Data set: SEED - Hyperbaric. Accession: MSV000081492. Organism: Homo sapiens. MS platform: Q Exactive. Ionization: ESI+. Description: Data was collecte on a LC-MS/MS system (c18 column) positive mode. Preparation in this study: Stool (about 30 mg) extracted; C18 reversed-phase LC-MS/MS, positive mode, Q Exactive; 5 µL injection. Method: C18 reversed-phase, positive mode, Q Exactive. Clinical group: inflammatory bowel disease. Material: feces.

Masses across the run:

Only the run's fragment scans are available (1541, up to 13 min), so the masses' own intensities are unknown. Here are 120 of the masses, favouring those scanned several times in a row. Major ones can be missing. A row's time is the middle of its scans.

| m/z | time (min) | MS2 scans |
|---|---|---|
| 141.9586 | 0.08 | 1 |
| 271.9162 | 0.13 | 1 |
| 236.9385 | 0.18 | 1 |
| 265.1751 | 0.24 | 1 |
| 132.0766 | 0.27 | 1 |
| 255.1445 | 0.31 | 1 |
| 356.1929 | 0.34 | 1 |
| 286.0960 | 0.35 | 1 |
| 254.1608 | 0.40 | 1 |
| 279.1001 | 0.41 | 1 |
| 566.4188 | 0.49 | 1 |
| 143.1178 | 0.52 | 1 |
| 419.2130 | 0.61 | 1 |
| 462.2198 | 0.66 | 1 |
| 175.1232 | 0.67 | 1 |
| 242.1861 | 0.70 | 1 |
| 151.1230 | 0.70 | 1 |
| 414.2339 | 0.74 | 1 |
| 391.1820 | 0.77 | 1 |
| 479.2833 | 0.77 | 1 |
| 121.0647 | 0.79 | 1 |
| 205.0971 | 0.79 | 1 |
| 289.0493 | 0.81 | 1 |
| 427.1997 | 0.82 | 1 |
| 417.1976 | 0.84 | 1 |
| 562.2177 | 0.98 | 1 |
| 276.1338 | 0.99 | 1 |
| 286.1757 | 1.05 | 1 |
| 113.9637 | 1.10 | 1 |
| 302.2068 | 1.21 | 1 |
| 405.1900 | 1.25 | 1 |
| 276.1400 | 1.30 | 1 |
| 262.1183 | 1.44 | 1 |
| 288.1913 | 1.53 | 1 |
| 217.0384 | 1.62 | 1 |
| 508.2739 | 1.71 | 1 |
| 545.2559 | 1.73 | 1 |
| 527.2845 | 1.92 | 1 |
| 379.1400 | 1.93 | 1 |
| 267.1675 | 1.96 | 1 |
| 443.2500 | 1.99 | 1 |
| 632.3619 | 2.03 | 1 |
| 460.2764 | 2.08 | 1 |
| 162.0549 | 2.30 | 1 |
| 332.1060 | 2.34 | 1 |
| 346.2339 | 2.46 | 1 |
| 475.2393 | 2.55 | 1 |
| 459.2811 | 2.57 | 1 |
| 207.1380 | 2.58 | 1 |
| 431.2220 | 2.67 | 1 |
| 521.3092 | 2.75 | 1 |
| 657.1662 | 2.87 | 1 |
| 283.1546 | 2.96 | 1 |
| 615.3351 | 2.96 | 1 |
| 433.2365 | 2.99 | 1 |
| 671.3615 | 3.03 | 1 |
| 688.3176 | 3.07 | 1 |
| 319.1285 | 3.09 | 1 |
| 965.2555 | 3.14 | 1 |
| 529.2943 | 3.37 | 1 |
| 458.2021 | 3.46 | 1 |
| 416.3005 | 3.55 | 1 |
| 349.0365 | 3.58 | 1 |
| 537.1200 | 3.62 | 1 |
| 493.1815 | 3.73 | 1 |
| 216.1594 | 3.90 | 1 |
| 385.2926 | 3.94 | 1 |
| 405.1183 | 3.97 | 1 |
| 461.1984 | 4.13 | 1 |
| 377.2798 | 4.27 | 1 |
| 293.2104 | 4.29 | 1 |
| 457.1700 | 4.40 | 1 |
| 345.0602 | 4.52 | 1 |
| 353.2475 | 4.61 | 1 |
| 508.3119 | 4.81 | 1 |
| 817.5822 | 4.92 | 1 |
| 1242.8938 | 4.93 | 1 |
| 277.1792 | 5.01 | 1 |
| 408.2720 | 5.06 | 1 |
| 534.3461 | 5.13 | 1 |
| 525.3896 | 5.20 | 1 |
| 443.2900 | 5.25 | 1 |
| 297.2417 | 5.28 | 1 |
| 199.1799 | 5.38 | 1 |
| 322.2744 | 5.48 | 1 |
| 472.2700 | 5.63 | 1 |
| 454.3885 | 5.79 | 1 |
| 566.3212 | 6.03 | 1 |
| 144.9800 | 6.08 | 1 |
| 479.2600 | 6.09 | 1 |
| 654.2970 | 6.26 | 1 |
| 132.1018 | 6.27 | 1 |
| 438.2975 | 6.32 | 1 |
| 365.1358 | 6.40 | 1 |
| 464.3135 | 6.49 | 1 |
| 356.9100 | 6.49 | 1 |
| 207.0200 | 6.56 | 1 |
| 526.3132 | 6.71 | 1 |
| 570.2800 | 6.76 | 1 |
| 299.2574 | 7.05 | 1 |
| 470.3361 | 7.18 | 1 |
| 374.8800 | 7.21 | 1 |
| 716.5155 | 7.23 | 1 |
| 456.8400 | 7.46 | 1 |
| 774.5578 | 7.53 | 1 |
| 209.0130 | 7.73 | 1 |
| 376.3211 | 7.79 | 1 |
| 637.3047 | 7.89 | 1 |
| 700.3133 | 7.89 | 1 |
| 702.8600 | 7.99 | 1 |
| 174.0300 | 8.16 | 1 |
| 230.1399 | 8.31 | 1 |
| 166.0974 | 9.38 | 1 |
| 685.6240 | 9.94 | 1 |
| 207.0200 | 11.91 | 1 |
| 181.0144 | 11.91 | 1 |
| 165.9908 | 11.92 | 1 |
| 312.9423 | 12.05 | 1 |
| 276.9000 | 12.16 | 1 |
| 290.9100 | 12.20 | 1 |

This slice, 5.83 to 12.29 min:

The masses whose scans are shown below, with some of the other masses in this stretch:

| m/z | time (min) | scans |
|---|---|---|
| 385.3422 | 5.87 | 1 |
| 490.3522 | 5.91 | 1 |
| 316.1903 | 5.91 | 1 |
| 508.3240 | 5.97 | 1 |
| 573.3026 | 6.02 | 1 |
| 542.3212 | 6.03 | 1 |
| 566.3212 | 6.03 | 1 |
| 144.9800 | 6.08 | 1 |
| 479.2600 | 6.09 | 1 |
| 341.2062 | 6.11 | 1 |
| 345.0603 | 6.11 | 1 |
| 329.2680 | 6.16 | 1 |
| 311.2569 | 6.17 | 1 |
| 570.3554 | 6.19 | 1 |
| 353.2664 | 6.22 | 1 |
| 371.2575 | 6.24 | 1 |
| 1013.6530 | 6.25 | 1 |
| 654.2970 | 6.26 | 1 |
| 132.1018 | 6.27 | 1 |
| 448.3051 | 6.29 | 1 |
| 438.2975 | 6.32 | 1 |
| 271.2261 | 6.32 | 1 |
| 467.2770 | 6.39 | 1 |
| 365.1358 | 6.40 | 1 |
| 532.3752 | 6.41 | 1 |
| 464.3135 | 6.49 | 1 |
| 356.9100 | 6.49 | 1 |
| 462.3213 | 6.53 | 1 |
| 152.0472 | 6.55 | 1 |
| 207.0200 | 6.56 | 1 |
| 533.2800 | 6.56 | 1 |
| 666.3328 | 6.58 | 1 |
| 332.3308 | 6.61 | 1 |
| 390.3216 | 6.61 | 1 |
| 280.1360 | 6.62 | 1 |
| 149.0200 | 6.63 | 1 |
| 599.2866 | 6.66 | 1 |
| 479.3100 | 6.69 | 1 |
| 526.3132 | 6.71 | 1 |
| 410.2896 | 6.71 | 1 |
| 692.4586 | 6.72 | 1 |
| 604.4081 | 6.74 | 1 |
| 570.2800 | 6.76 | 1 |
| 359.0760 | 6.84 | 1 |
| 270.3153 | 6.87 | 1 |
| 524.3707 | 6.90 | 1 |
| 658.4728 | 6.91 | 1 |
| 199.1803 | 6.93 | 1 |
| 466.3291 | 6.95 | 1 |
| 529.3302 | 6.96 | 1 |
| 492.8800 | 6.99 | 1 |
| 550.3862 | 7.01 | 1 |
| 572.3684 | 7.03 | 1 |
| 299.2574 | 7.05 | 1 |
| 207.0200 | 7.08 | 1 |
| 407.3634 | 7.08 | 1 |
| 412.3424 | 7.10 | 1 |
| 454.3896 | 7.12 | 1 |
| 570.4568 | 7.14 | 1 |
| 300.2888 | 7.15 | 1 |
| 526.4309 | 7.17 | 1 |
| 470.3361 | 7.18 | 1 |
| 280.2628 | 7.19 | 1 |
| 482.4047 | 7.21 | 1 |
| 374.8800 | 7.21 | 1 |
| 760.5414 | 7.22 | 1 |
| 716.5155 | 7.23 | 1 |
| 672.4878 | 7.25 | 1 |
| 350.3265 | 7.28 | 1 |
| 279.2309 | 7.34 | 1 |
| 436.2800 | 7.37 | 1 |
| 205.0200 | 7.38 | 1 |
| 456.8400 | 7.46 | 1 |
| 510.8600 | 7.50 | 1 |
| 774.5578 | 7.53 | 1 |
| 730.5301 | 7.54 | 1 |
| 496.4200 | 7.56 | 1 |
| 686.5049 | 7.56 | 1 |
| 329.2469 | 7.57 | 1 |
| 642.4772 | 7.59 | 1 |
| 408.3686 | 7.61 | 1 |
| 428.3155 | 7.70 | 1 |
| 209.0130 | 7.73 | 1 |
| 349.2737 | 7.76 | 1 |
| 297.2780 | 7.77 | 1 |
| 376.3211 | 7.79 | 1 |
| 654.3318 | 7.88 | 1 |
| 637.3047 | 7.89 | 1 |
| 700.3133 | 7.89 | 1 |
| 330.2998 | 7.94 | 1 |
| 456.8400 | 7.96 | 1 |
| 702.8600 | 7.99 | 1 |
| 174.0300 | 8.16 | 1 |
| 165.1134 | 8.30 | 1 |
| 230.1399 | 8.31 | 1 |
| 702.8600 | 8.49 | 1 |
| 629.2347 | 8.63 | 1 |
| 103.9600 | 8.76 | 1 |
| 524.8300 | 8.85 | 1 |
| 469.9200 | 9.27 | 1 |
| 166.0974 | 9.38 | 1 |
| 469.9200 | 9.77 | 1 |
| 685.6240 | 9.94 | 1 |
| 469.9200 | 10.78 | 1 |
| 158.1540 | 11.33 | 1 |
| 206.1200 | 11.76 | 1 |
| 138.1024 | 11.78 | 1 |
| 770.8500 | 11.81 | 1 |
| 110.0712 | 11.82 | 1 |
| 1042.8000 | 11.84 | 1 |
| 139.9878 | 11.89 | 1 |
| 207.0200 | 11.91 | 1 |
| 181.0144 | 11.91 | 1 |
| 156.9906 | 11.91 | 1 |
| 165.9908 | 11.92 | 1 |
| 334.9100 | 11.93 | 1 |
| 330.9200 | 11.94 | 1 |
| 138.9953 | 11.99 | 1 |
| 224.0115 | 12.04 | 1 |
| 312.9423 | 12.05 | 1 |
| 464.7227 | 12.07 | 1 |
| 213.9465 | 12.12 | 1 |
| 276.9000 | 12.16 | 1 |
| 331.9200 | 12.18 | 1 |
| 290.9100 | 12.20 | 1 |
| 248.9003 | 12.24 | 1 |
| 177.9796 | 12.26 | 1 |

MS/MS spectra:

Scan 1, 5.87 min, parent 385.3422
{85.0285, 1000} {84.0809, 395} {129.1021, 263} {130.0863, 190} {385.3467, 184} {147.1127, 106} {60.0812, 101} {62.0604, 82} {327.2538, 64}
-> Ion C22H45N2O3+, likely [M+H]+ of C22H44N2O3; structure open. Confidence 0.83. Class: Carboxylic acids and derivatives.
Assigned peaks:
  m/z 385.3467 precursor
  m/z 147.1127 C6H15N2O2+
  m/z 130.0863 C6H12NO2+
  m/z 129.1021 C6H13N2O+
  m/z 85.0285 C4H5O2+
  m/z 84.0809 C5H10N+
  m/z 62.0604 C2H8NO+
  m/z 60.0812 C3H10N+
Possible structures for C22H44N2O3 [M+H]+ (probability):
  2-amino-6-(hexadecanoylamino)hexanoic acid, CCCCCCCCCCCCCCCC(=O)NCCCCC(N)C(=O)O, p=13%
  Lys-C16:0, CCCCCCCCCCCCCCCC(=O)NC(CCCCN)C(=O)O, p=9%
  something else, p=78%

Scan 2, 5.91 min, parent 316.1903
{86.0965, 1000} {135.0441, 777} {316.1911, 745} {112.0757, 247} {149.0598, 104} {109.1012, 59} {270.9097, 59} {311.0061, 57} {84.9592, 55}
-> Likely piperettine, O=C(CCCCC=Cc1ccc2c(c1)OCO2)N1CCCCC1 (C19H25NO3, [M+H]+). Confidence 0.76. Class: Benzodioxoles.
Assigned peaks:
  m/z 316.1911 precursor
  m/z 149.0598 C9H9O2+
  m/z 135.0441 C8H7O2+
  m/z 112.0757 C6H10NO+
  m/z 109.1012 C8H13+
  m/z 86.0965 C5H12N+
Possible structures for C19H25NO3 [M+H]+ (probability):
  piperettine, O=C(CCCCC=Cc1ccc2c(c1)OCO2)N1CCCCC1, p=76%
  something else, p=24%

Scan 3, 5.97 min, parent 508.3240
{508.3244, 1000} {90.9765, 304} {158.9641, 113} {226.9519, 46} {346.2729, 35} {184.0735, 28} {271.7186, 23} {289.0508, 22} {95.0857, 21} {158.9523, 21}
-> Losses from the precursor: C6H10O5 to 346.2729. Small ions: 95.0857 C7H11+.

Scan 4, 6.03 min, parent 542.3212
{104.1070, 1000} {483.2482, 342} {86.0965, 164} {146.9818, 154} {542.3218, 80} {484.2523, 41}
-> Ion C26H50NNaO7P+, likely [M+Na]+ of C26H50NO7P; structure open. Confidence 0.97. Class: Glycerophospholipids.
Assigned peaks:
  m/z 542.3218 precursor
  m/z 483.2482 C23H41NaO7P+
  m/z 146.9818 C2H5NaO4P+
  m/z 104.1070 C5H14NO+
  m/z 86.0965 C5H12N+

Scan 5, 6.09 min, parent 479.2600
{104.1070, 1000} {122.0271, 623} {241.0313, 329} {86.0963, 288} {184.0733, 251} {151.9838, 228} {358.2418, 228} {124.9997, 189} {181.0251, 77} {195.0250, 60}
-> Small ions: 104.1070 C5H14NO+, 86.0963 C5H12N+.

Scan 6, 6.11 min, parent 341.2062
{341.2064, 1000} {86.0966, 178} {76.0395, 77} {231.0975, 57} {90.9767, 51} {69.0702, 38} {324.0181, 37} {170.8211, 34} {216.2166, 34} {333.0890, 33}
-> Small ions: 86.0966 C5H12N+, 76.0395 C2H6NO2+, 69.0702 C5H9+.

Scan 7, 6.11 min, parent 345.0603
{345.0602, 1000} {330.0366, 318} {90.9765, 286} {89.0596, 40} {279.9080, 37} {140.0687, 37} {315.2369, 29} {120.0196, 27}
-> Ion C17H13O8+, likely [M+H]+ of C17H12O8; structure open.

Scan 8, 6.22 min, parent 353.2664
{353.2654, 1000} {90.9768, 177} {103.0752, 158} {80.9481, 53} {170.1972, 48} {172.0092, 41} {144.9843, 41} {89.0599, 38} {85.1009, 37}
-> Small ions: 103.0752 C5H11O2+, 89.0599 C4H9O2+, 85.1009 C6H13+.

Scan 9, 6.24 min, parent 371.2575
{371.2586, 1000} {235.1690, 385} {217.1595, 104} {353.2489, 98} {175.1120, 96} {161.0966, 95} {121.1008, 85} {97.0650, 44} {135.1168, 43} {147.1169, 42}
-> Likely 3-oxochola-4,6-dien-24-oate, CC(CCC(=O)O)C1CCC2C3C=CC4=CC(=O)CCC4(C)C3CCC12C (C24H34O3, [M+H]+). Confidence 0.84. Class: Steroids and steroid derivatives.
Assigned peaks:
  m/z 371.2586 precursor
  m/z 353.2489 C24H33O2+
  m/z 235.1690 C15H23O2+
  m/z 217.1595 C15H21O+
  m/z 175.1120 C12H15O+
  m/z 161.0966 C11H13O+
  m/z 147.1169 C11H15+
  m/z 135.1168 C10H15+
  m/z 121.1008 C9H13+
  m/z 97.0650 C6H9O+
Possible structures for C24H34O3 [M+H]+ (probability):
  3-oxochola-4,6-dien-24-oate, CC(CCC(=O)O)C1CCC2C3C=CC4=CC(=O)CCC4(C)C3CCC12C, p=84%
  C=CCC1CC2=CC(=O)CCC2(C)C2CCC3(C)C(CC(=O)O)CCC3C12, p=3%
  something else, p=13%

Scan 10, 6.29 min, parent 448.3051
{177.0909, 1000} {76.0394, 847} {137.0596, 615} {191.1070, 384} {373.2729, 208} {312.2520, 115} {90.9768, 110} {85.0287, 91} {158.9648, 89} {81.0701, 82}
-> Ion C26H42NO5+, likely [M+H]+ of C26H41NO5; structure open. Confidence 0.90.
Assigned peaks:
  m/z 373.2729 C24H37O3+
  m/z 191.1070 C12H15O2+
  m/z 177.0909 C11H13O2+
  m/z 137.0596 C8H9O2+
  m/z 85.0287 C4H5O2+
  m/z 81.0701 C6H9+
  m/z 76.0394 C2H6NO2+
Possible structures for C26H41NO5 [M+H]+ (probability):
  Cc1cc(O)cc2c1OC(C)(CCCC(C)CCCC(C)CCC(=O)NCC(=O)O)CC2 (in silico), p=12%
  something else, p=88%

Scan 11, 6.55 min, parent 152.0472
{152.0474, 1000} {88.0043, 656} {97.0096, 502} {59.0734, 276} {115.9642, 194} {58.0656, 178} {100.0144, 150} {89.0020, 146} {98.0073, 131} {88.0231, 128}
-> Small ions: 58.0656 C3H8N+.

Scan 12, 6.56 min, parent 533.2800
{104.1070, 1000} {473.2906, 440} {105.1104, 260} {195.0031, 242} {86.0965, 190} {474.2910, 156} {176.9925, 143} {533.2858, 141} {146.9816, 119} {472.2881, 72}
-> Small ions: 104.1070 C5H14NO+, 86.0965 C5H12N+.

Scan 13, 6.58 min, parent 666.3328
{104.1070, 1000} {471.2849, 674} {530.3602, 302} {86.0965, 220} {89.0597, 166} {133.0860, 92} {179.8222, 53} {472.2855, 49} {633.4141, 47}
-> Small ions: 133.0860 C6H13O3+, 104.1070 C5H14NO+, 89.0597 C4H9O2+, 86.0965 C5H12N+.

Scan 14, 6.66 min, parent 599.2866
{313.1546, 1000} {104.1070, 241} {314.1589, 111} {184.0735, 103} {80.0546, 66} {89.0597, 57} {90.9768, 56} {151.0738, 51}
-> Small ions: 104.1070 C5H14NO+, 89.0597 C4H9O2+.

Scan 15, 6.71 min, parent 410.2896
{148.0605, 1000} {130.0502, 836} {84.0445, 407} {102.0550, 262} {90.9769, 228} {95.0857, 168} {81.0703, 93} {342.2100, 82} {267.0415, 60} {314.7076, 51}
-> Ion C23H40NO5+, likely [M+H]+ of C23H39NO5; structure open. Confidence 0.96. Class: Carboxylic acids and derivatives.
Assigned peaks:
  m/z 148.0605 C5H10NO4+
  m/z 130.0502 C5H8NO3+
  m/z 102.0550 C4H8NO2+
  m/z 95.0857 C7H11+
  m/z 84.0445 C4H6NO+
  m/z 81.0703 C6H9+

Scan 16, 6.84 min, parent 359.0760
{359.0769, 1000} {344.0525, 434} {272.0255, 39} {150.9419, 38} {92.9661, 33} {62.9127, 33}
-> Candidate ion formulas, none certain: C18H15O8+, score 0.42.

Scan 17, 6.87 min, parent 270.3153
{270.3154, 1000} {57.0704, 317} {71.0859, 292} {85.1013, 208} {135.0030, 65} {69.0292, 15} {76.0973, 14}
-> The ion is C18H40N+. Confidence 1.00. Class: Organonitrogen compounds.
Assigned peaks:
  m/z 270.3154 precursor
  m/z 85.1013 C6H13+
  m/z 71.0859 C5H11+
  m/z 57.0704 C4H9+

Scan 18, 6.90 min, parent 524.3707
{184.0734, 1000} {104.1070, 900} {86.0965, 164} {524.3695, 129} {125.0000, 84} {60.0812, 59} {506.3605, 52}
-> LPC 18:0, C26H54NO7P, [M+H]+; lysophosphatidylcholine by its class-specific fragments.
Assigned peaks:
  m/z 524.3695 precursor
  m/z 506.3605 C26H53NO6P+
  m/z 184.0734 C5H15NO4P+
  m/z 125.0000 C2H6O4P+
  m/z 104.1070 C5H14NO+
  m/z 86.0965 C5H12N+
  m/z 60.0812 C3H10N+

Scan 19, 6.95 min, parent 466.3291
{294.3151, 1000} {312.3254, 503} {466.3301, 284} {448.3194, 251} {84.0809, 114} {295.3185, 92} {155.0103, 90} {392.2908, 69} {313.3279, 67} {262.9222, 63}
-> Ion C23H49NO6P+, likely [M+H]+ of C23H48NO6P; structure open. Confidence 0.93. Class: Glycerophospholipids.
Assigned peaks:
  m/z 466.3301 precursor
  m/z 448.3194 C23H47NO5P+
  m/z 312.3254 C20H42NO+
  m/z 294.3151 C20H40N+
  m/z 155.0103 C3H8O5P+
  m/z 84.0809 C5H10N+

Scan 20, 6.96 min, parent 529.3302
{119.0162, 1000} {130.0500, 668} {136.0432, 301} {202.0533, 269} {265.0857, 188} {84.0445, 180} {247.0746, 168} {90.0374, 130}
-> Candidate ion formulas, none certain: C27H49N2O6S+, score 0.81. If C27H49N2O6S+: peaks explained: 202.0533 C8H12NO3S+, 136.0432 C4H10NO2S+, 130.0500 C5H8NO3+, 119.0162 C4H7O2S+, 90.0374 C3H8NS+, 84.0445 C4H6NO+.

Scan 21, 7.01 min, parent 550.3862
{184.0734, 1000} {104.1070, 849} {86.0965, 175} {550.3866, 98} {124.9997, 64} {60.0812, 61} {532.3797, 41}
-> Level 3: LPC 20:1 | C28H56NO7P | [M+H]+.
Assigned peaks:
  m/z 550.3866 precursor
  m/z 184.0734 C5H15NO4P+
  m/z 124.9997 C2H6O4P+
  m/z 104.1070 C5H14NO+
  m/z 86.0965 C5H12N+
  m/z 60.0812 C3H10N+

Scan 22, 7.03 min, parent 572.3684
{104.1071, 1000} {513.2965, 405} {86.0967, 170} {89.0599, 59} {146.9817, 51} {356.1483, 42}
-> Comes out with scan 21, and the two masses fit one molecule, C28H56NO7P, as [M+H]+ there and [M+Na]+ here. The ion is then C28H56NNaO7P+.
Assigned peaks:
  m/z 513.2965 C25H47NaO7P+
  m/z 146.9817 C2H5NaO4P+
  m/z 104.1071 C5H14NO+
  m/z 86.0967 C5H12N+

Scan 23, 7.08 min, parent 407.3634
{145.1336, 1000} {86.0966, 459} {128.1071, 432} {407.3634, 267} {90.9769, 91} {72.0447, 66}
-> Ion C25H47N2O2+, likely [M+H]+ of C25H46N2O2; structure open. Confidence 0.95. Class: Carboximidic acids and derivatives.
Assigned peaks:
  m/z 407.3634 precursor
  m/z 145.1336 C7H17N2O+
  m/z 128.1071 C7H14NO+
  m/z 86.0966 C5H12N+
  m/z 72.0447 C3H6NO+

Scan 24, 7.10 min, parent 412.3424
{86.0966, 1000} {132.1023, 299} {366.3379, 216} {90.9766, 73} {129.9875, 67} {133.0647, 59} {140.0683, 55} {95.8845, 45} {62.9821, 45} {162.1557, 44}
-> The ion is C24H46NO4+. Confidence 1.00. Class: Carboxylic acids and derivatives.
Assigned peaks:
  m/z 366.3379 C23H44NO2+
  m/z 133.0647 C9H9O+
  m/z 132.1023 C6H14NO2+
  m/z 86.0966 C5H12N+

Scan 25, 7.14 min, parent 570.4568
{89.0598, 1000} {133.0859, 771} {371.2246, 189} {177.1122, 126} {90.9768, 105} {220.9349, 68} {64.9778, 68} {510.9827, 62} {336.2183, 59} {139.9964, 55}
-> Ion C29H64NO9+, likely [M+NH4]+ of C29H60O9; structure open. Confidence 0.93. Class: Organooxygen compounds.
Assigned peaks:
  m/z 177.1122 C8H17O4+
  m/z 133.0859 C6H13O3+
  m/z 89.0598 C4H9O2+
Possible structures for C29H60O9 [M+NH4]+ (probability):
  CCCCCCCCCCCC(C)OCCOCCOCCOCCOCCOCCOCCOCCO, p=26%
  CCCCCCCCCCCCCOCCOCCOCCOCCOCCOCCOCCOCCO, p=14%
  CCCCCCCCCCC(CC)OCCOCCOCCOCCOCCOCCOCCOCCO (in silico), p=4%
  CCCCCCC(CCCCCC)OCCOCCOCCOCCOCCOCCOCCOCCO (in silico), p=3%
  something else, p=53%

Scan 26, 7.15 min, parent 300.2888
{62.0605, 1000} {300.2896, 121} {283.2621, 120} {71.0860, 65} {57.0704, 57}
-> Level 2: Palmitoylethanolamide | C18H37NO2 | [M+H]+ | C(CCCC)CCCCCCCCCCC(=O)NCCO Shorthand NAE 16:0. Chain, branch and double-bond positions are not determined. Class: Carboximidic acids and derivatives.
Assigned peaks:
  m/z 300.2896 precursor
  m/z 283.2621 C18H35O2+
  m/z 71.0860 C5H11+
  m/z 62.0605 C2H8NO+
  m/z 57.0704 C4H9+

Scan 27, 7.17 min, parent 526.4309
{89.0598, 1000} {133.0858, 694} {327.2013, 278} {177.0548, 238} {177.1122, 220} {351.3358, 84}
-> Ion C27H60NO8+, likely [M+NH4]+ of C27H56O8; structure open. Confidence 0.97. Class: Organooxygen compounds.
Assigned peaks:
  m/z 327.2013 C14H31O8+
Possible structures for C27H56O8 [M+NH4]+ (probability):
  CCCCCCCCCCCCCOCCOCCOCCOCCOCCOCCOCCO, p=19%
  CCCCCCCCCCCC(C)OCCOCCOCCOCCOCCOCCOCCO (in silico), p=10%
  something else, p=71%

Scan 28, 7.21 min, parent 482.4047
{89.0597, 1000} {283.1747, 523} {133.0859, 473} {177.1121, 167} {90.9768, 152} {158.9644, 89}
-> Ion C25H56NO7+, likely [M+NH4]+ of C25H52O7; structure open. Confidence 0.92. Class: Organooxygen compounds.
Assigned peaks:
  m/z 283.1747 C12H27O7+
Possible structures for C25H52O7 [M+NH4]+ (probability):
  CCCCCCCCCCCCCOCCOCCOCCOCCOCCOCCO, p=28%
  CCCCCCCCCCCC(C)OCCOCCOCCOCCOCCOCCO (in silico), p=6%
  something else, p=66%

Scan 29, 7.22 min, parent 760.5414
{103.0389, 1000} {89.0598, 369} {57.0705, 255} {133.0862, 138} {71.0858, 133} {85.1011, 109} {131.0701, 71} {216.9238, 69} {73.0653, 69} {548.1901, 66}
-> Tentatively CCCCCCCCCCCCCOCCOCCOCCOCCOCCOCCOCCOCCOCCOCCOCCOCC(=O)O or a related isomer (C37H74O14, [M+NH4]+). Confidence 0.56. Class: Carboxylic acids and derivatives.
Assigned peaks:
  m/z 133.0862 C6H13O3+
  m/z 131.0701 C6H11O3+
  m/z 103.0389 C4H7O3+
  m/z 89.0598 C4H9O2+
  m/z 85.1011 C6H13+
  m/z 73.0653 C4H9O+
  m/z 71.0858 C5H11+
  m/z 57.0705 C4H9+

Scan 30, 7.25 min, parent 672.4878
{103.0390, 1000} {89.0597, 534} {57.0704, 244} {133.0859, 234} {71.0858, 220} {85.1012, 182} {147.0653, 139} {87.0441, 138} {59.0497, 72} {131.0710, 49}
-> Tentatively CCCCCCCCCCCCCOCCOCCOCCOCCOCCOCCOCCOCCOCCOCC(=O)O or a related isomer (C33H66O12, [M+NH4]+). Confidence 0.53. Class: Carboxylic acids and derivatives.
Assigned peaks:
  m/z 147.0653 C6H11O4+
  m/z 133.0859 C6H13O3+
  m/z 131.0710 C6H11O3+
  m/z 103.0390 C4H7O3+
  m/z 89.0597 C4H9O2+
  m/z 87.0441 C4H7O2+
  m/z 85.1012 C6H13+
  m/z 71.0858 C5H11+
  m/z 59.0497 C3H7O+
  m/z 57.0704 C4H9+

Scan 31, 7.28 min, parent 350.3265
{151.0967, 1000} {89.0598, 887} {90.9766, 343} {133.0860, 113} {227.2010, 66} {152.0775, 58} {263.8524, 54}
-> Ion C19H44NO4+, likely [M+NH4]+ of C19H40O4; structure open. Confidence 0.93. Class: Organooxygen compounds.
Assigned peaks:
  m/z 151.0967 C6H15O4+
Possible structures for C19H40O4 [M+NH4]+ (probability):
  2-[2-(2-tridecoxyethoxy)ethoxy]ethanol, CCCCCCCCCCCCCOCCOCCOCCO, p=50%
  2-[2-(2-tridecan-2-yloxyethoxy)ethoxy]ethanol, CCCCCCCCCCCC(C)OCCOCCOCCO, p=9%
  something else, p=41%

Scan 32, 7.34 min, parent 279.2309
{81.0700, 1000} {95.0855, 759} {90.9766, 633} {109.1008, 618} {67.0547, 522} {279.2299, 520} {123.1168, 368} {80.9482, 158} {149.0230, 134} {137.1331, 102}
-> Small ions: 137.1331 C10H17+, 123.1168 C9H15+, 109.1008 C8H13+, 95.0855 C7H11+, 81.0700 C6H9+, 67.0547 C5H7+.

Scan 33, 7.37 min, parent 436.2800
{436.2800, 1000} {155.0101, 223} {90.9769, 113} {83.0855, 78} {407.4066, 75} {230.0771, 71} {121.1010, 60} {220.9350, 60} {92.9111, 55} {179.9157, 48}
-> Small ions: 121.1010 C9H13+, 83.0855 C6H11+.

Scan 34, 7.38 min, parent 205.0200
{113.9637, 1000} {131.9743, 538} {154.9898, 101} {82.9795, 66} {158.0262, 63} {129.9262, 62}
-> Reads as inorganic or metal-containing ion. Confidence 0.80.

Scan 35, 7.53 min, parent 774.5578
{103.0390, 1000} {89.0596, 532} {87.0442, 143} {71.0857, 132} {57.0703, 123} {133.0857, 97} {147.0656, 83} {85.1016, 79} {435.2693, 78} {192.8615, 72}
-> Ion C38H80NO14+, likely [M+NH4]+ of C38H76O14; structure open. Confidence 0.97. Class: Carboxylic acids and derivatives.
Assigned peaks:
  m/z 147.0656 C6H11O4+
  m/z 133.0857 C6H13O3+
  m/z 103.0390 C4H7O3+
  m/z 89.0596 C4H9O2+
  m/z 87.0442 C4H7O2+
  m/z 85.1016 C6H13+
  m/z 71.0857 C5H11+
  m/z 57.0703 C4H9+

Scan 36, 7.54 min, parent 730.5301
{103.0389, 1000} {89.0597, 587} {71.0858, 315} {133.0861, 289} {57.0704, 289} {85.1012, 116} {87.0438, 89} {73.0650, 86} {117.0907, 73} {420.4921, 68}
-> Ion C36H76NO13+, likely [M+NH4]+ of C36H72O13; structure open. Confidence 0.98. Class: Carboxylic acids and derivatives.
Assigned peaks:
  m/z 133.0861 C6H13O3+
  m/z 117.0907 C6H13O2+
  m/z 103.0389 C4H7O3+
  m/z 89.0597 C4H9O2+
  m/z 87.0438 C4H7O2+
  m/z 85.1012 C6H13+
  m/z 73.0650 C4H9O+
  m/z 71.0858 C5H11+
  m/z 57.0704 C4H9+

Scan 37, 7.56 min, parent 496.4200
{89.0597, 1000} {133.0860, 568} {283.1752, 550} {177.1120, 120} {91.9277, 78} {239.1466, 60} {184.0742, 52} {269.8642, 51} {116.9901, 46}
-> Ion C26H58NO7+, likely [M+NH4]+ of C26H54O7; structure open. Confidence 0.91. Class: Organooxygen compounds.
Assigned peaks:
  m/z 283.1752 C12H27O7+

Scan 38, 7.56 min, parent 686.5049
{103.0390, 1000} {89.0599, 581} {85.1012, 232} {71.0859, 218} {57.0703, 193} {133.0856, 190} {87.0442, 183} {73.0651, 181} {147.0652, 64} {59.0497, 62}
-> Ion C34H72NO12+, likely [M+NH4]+ of C34H68O12; structure open. Confidence 0.95. Class: Carboxylic acids and derivatives.
Assigned peaks:
  m/z 147.0652 C6H11O4+
  m/z 133.0856 C6H13O3+
  m/z 103.0390 C4H7O3+
  m/z 89.0599 C4H9O2+
  m/z 87.0442 C4H7O2+
  m/z 85.1012 C6H13+
  m/z 73.0651 C4H9O+
  m/z 71.0859 C5H11+
  m/z 59.0497 C3H7O+
  m/z 57.0703 C4H9+
Possible structures for C34H68O12 [M+NH4]+ (probability):
  CCCCCCCCCCCCCCOCCOCCOCCOCCOCCOCCOCCOCCOCCOCC(=O)O, p=11%
  CCCCCCCCCCOCCOCCOCCOCCOCCOCCOCCOCCOCCOCC(=O)OC(C)(C)C, p=7%
  CCCCCCCCCCCCCCOC(=O)COCCOCCOCCOCCOCCOCCOCCOCCOCCO (in silico), p=5%
  something else, p=77%

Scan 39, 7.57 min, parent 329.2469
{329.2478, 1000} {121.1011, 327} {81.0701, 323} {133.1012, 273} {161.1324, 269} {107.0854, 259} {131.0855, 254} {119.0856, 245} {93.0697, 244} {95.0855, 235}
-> The ion is C22H33O2+. Confidence 1.00. Class: Fatty Acyls.
Assigned peaks:
  m/z 329.2478 precursor
  m/z 161.1324 C12H17+
  m/z 133.1012 C10H13+
  m/z 131.0855 C10H11+
  m/z 121.1011 C9H13+
  m/z 119.0856 C9H11+
  m/z 107.0854 C8H11+
  m/z 95.0855 C7H11+
  m/z 93.0697 C7H9+
  m/z 81.0701 C6H9+

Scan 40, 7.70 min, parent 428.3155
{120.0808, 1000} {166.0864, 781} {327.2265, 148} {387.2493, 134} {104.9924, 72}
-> [M+H]+ of FA 18:2 amide of phenylalanine, C27H41NO3; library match, given at the level the spectrum supports. The chain is known only by its carbons and double bonds. Compound class: N-acyl amide.
Assigned peaks:
  m/z 166.0864 C9H12NO2+
  m/z 120.0808 C8H10N+

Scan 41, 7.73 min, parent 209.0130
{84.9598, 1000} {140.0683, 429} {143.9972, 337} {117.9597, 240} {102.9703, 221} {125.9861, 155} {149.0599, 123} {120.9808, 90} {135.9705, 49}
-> Reads as inorganic or metal-containing ion. Confidence 0.80.

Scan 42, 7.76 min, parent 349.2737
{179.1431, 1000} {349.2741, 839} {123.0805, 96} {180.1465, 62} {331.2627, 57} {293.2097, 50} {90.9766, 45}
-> The ion is C22H37O3+. Confidence 1.00.
Assigned peaks:
  m/z 349.2741 precursor
  m/z 331.2627 C22H35O2+
  m/z 179.1431 C12H19O+
  m/z 123.0805 C8H11O+

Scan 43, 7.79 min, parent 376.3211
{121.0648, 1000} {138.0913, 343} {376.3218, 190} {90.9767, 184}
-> [M+H]+ of C24H41NO2; probably N-[2-(4-hydroxyphenyl)ethyl]hexadecanamide, CCCCCCCCCCCCCCCC(=O)NCCc1ccc(O)cc1 or a near isomer. Confidence 0.83. Class: Phenols.
Assigned peaks:
  m/z 376.3218 precursor
  m/z 138.0913 C8H12NO+
  m/z 121.0648 C8H9O+
Possible structures for C24H41NO2 [M+H]+ (probability):
  N-[2-(4-hydroxyphenyl)ethyl]hexadecanamide, CCCCCCCCCCCCCCCC(=O)NCCc1ccc(O)cc1, p=48%
  something else, p=52%

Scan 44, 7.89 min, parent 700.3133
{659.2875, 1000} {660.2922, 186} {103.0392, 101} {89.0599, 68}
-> Candidate ion formulas, none certain: C28H50N3O17+, score 0.15. Small ions: 103.0392 C4H7O3+, 89.0599 C4H9O2+.

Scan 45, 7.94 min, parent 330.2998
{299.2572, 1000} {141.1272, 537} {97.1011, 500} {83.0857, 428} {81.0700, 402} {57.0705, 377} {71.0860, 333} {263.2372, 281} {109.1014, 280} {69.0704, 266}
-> The ion is C19H40NO3+. Confidence 1.00.
Assigned peaks:
  m/z 299.2572 C18H35O3+
  m/z 263.2372 C18H31O+
  m/z 141.1272 C9H17O+
  m/z 109.1014 C8H13+
  m/z 97.1011 C7H13+
  m/z 83.0857 C6H11+
  m/z 81.0700 C6H9+
  m/z 71.0860 C5H11+
  m/z 69.0704 C5H9+
  m/z 57.0705 C4H9+

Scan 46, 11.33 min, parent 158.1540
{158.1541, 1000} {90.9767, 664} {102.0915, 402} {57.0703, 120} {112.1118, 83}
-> Ion C9H20NO+, likely [M+H]+ of C9H19NO; structure open.

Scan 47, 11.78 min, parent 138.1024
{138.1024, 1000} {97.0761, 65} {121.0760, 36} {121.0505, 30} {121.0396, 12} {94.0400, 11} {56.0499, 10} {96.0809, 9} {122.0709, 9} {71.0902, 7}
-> The ion is C7H12N3+. Confidence 1.00. Class: Diazines.
Assigned peaks:
  m/z 138.1024 precursor
  m/z 122.0709 C6H8N3+
  m/z 121.0760 C7H9N2+
  m/z 97.0761 C5H9N2+
  m/z 96.0809 C6H10N+
  m/z 94.0400 C4H4N3+
  m/z 56.0499 C3H6N+

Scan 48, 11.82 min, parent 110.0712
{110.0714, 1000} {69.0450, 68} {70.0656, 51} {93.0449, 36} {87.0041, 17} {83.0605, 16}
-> The ion is C5H8N3+. Confidence 1.00.
Assigned peaks:
  m/z 110.0714 precursor
  m/z 93.0449 C5H5N2+
  m/z 83.0605 C4H7N2+
  m/z 70.0656 C4H8N+
  m/z 69.0450 C3H5N2+

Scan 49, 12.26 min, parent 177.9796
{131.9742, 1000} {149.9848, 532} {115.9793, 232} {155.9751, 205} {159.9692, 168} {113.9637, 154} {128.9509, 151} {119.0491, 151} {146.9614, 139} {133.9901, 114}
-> Reads as inorganic or metal-containing ion. Confidence 0.80.

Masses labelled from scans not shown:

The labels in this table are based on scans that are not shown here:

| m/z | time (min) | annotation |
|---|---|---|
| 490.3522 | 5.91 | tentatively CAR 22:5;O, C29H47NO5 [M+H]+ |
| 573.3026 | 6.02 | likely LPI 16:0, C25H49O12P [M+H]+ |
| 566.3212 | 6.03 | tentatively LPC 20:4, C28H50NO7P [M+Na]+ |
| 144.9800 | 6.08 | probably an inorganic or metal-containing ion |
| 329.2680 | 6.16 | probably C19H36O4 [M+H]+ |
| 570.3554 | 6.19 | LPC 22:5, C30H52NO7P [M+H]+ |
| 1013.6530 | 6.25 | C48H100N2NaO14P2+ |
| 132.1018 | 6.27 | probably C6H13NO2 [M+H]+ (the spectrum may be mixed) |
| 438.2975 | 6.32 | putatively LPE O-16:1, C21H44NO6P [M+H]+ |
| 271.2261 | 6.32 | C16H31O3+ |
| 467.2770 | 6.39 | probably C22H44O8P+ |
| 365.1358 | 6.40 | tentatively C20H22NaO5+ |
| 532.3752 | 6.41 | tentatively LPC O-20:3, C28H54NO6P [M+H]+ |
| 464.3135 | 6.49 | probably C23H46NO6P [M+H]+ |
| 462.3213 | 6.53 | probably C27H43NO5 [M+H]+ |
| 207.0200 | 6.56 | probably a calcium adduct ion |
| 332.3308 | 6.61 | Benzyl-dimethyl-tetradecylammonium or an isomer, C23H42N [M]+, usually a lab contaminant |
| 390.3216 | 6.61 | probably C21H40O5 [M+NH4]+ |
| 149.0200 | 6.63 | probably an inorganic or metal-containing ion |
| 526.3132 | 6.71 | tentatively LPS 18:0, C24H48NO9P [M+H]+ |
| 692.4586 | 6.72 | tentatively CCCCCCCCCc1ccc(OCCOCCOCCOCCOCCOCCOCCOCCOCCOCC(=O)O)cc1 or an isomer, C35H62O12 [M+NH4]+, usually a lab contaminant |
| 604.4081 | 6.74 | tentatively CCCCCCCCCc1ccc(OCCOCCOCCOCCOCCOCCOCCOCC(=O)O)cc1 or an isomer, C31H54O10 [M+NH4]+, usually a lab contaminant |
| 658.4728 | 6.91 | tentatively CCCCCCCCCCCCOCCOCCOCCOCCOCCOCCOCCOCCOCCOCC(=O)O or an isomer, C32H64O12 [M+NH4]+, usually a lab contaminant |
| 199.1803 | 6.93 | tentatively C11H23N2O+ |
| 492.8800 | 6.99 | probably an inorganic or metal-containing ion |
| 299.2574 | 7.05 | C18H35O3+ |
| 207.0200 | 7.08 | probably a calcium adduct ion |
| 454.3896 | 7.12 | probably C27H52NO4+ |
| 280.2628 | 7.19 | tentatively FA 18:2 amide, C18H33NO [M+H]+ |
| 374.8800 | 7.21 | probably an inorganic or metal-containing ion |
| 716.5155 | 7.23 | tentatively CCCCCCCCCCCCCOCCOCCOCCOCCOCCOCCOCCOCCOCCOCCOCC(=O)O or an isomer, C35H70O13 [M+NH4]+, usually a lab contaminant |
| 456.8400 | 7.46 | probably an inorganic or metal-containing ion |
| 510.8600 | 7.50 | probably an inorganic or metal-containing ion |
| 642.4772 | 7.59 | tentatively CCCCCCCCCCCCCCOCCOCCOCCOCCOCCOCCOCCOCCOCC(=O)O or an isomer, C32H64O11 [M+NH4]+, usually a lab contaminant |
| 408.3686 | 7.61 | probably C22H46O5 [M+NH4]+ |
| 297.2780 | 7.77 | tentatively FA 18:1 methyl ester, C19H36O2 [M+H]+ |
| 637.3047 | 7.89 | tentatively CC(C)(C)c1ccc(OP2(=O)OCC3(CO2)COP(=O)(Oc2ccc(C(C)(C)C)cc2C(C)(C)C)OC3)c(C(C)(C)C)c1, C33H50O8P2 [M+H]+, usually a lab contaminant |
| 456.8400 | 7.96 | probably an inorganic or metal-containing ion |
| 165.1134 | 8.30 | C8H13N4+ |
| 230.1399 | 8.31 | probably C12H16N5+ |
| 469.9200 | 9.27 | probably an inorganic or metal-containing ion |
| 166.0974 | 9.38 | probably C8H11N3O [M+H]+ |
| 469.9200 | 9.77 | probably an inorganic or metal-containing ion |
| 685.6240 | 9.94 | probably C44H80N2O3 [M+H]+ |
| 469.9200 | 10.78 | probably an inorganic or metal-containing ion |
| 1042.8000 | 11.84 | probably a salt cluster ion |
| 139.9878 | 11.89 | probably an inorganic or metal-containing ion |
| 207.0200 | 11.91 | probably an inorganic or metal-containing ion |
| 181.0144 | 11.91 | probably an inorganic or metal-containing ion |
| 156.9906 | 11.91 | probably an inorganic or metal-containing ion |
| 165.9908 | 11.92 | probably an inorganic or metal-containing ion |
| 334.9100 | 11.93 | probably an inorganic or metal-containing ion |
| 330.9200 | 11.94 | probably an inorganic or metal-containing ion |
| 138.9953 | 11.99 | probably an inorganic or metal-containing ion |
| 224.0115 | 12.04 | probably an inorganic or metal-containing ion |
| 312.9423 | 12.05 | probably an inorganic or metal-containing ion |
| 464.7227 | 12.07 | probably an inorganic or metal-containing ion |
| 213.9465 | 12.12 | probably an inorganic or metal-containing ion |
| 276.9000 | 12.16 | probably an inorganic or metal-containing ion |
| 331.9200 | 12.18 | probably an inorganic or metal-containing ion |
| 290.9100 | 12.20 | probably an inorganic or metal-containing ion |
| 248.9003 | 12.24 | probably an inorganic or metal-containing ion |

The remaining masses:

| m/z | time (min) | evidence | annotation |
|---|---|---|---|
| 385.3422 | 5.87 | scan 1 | probably C22H44N2O3 [M+H]+ |
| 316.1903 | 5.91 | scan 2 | likely piperettine, C19H25NO3 [M+H]+ |
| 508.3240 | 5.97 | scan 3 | unknown |
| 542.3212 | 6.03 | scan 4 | probably C26H50NO7P [M+Na]+ |
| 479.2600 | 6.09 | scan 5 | unknown |
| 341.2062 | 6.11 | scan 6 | unknown |
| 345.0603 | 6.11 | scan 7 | probably C17H12O8 [M+H]+ |
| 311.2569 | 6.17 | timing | probably [M+H-H2O]+ of the molecule that gives 329.2680 (C19H36O4) |
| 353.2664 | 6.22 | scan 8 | unknown |
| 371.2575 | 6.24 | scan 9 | likely 3-oxochola-4,6-dien-24-oate, C24H34O3 [M+H]+ |
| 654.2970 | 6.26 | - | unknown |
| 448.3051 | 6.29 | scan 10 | probably C26H41NO5 [M+H]+ |
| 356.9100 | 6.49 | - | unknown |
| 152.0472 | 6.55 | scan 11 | unknown |
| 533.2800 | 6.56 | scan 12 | unknown |
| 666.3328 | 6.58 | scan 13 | unknown |
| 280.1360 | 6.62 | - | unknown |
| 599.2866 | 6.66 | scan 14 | unknown |
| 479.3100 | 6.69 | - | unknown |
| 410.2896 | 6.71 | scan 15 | probably C23H39NO5 [M+H]+ |
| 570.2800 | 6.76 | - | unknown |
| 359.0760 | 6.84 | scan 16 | unknown |
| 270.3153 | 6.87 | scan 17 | C18H40N+ |
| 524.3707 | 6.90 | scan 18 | LPC 18:0, C26H54NO7P [M+H]+ |
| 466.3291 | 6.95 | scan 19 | probably C23H48NO6P [M+H]+ |
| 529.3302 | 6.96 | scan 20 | unknown |
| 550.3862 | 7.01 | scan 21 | LPC 20:1, C28H56NO7P [M+H]+ |
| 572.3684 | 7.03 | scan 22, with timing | probably [M+Na]+ of the molecule that gives 550.3862 (LPC 20:1) |
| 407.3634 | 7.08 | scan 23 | probably C25H46N2O2 [M+H]+ |
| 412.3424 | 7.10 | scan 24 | C24H46NO4+ |
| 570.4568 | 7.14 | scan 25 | probably C29H60O9 [M+NH4]+ |
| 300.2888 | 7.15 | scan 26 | putatively Palmitoylethanolamide or an isomer, C18H37NO2 [M+H]+ |
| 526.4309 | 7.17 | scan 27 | probably C27H56O8 [M+NH4]+ |
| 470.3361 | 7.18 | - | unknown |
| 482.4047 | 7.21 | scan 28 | probably C25H52O7 [M+NH4]+ |
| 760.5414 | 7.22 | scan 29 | tentatively CCCCCCCCCCCCCOCCOCCOCCOCCOCCOCCOCCOCCOCCOCCOCCOCC(=O)O or an isomer, C37H74O14 [M+NH4]+, usually a lab contaminant |
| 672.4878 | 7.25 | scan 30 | tentatively CCCCCCCCCCCCCOCCOCCOCCOCCOCCOCCOCCOCCOCCOCC(=O)O or an isomer, C33H66O12 [M+NH4]+, usually a lab contaminant |
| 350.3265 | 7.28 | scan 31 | probably C19H40O4 [M+NH4]+ |
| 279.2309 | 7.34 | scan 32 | unknown |
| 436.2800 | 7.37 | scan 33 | unknown |
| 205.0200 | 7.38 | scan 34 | probably an inorganic or metal-containing ion |
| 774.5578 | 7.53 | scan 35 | probably C38H76O14 [M+NH4]+ |
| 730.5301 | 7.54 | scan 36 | probably C36H72O13 [M+NH4]+ |
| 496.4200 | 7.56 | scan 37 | probably C26H54O7 [M+NH4]+ |
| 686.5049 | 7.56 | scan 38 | probably C34H68O12 [M+NH4]+ |
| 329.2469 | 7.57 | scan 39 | C22H33O2+ |
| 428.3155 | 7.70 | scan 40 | putatively FA 18:2 amide of phenylalanine, C27H41NO3 [M+H]+ |
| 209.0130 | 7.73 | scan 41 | probably an inorganic or metal-containing ion |
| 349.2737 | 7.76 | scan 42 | C22H37O3+ |
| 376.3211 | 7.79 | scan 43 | likely N-[2-(4-hydroxyphenyl)ethyl]hexadecanamide or an isomer, C24H41NO2 [M+H]+ |
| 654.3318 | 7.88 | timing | probably [M+NH4]+ of the molecule that gives 637.3047 (C33H50O8P2), usually a lab contaminant |
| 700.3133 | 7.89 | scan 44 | unknown |
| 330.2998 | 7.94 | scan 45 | C19H40NO3+ |
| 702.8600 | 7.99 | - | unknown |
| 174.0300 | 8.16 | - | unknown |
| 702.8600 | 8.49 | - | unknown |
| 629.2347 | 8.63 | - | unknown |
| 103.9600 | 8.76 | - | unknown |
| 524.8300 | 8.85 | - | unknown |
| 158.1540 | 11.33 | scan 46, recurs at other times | probably C9H19NO [M+H]+ (perhaps background, or a peak's tail) |
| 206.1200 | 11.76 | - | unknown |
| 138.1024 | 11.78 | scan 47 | C7H12N3+ |
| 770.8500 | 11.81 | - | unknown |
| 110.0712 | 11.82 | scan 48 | C5H8N3+ |
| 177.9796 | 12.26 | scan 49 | probably an inorganic or metal-containing ion |

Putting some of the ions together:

- At 6.16 min, 2 masses probably come from one molecule, C19H36O4: 329.2680 [M+H]+ and 311.2569 [M+H-H2O]+.
- At 7.01 min, 2 masses probably come from one molecule, LPC 20:1 (C28H56NO7P): 550.3862 [M+H]+ and 572.3684 [M+Na]+.
- At 7.89 min, 2 masses probably come from one molecule, tentatively CC(C)(C)c1ccc(OP2(=O)OCC3(CO2)COP(=O)(Oc2ccc(C(C)(C)C)cc2C(C)(C)C)OC3)c(C(C)(C)C)c1 (C33H50O8P2), usually a lab contaminant: 637.3047 [M+H]+ and 654.3318 [M+NH4]+.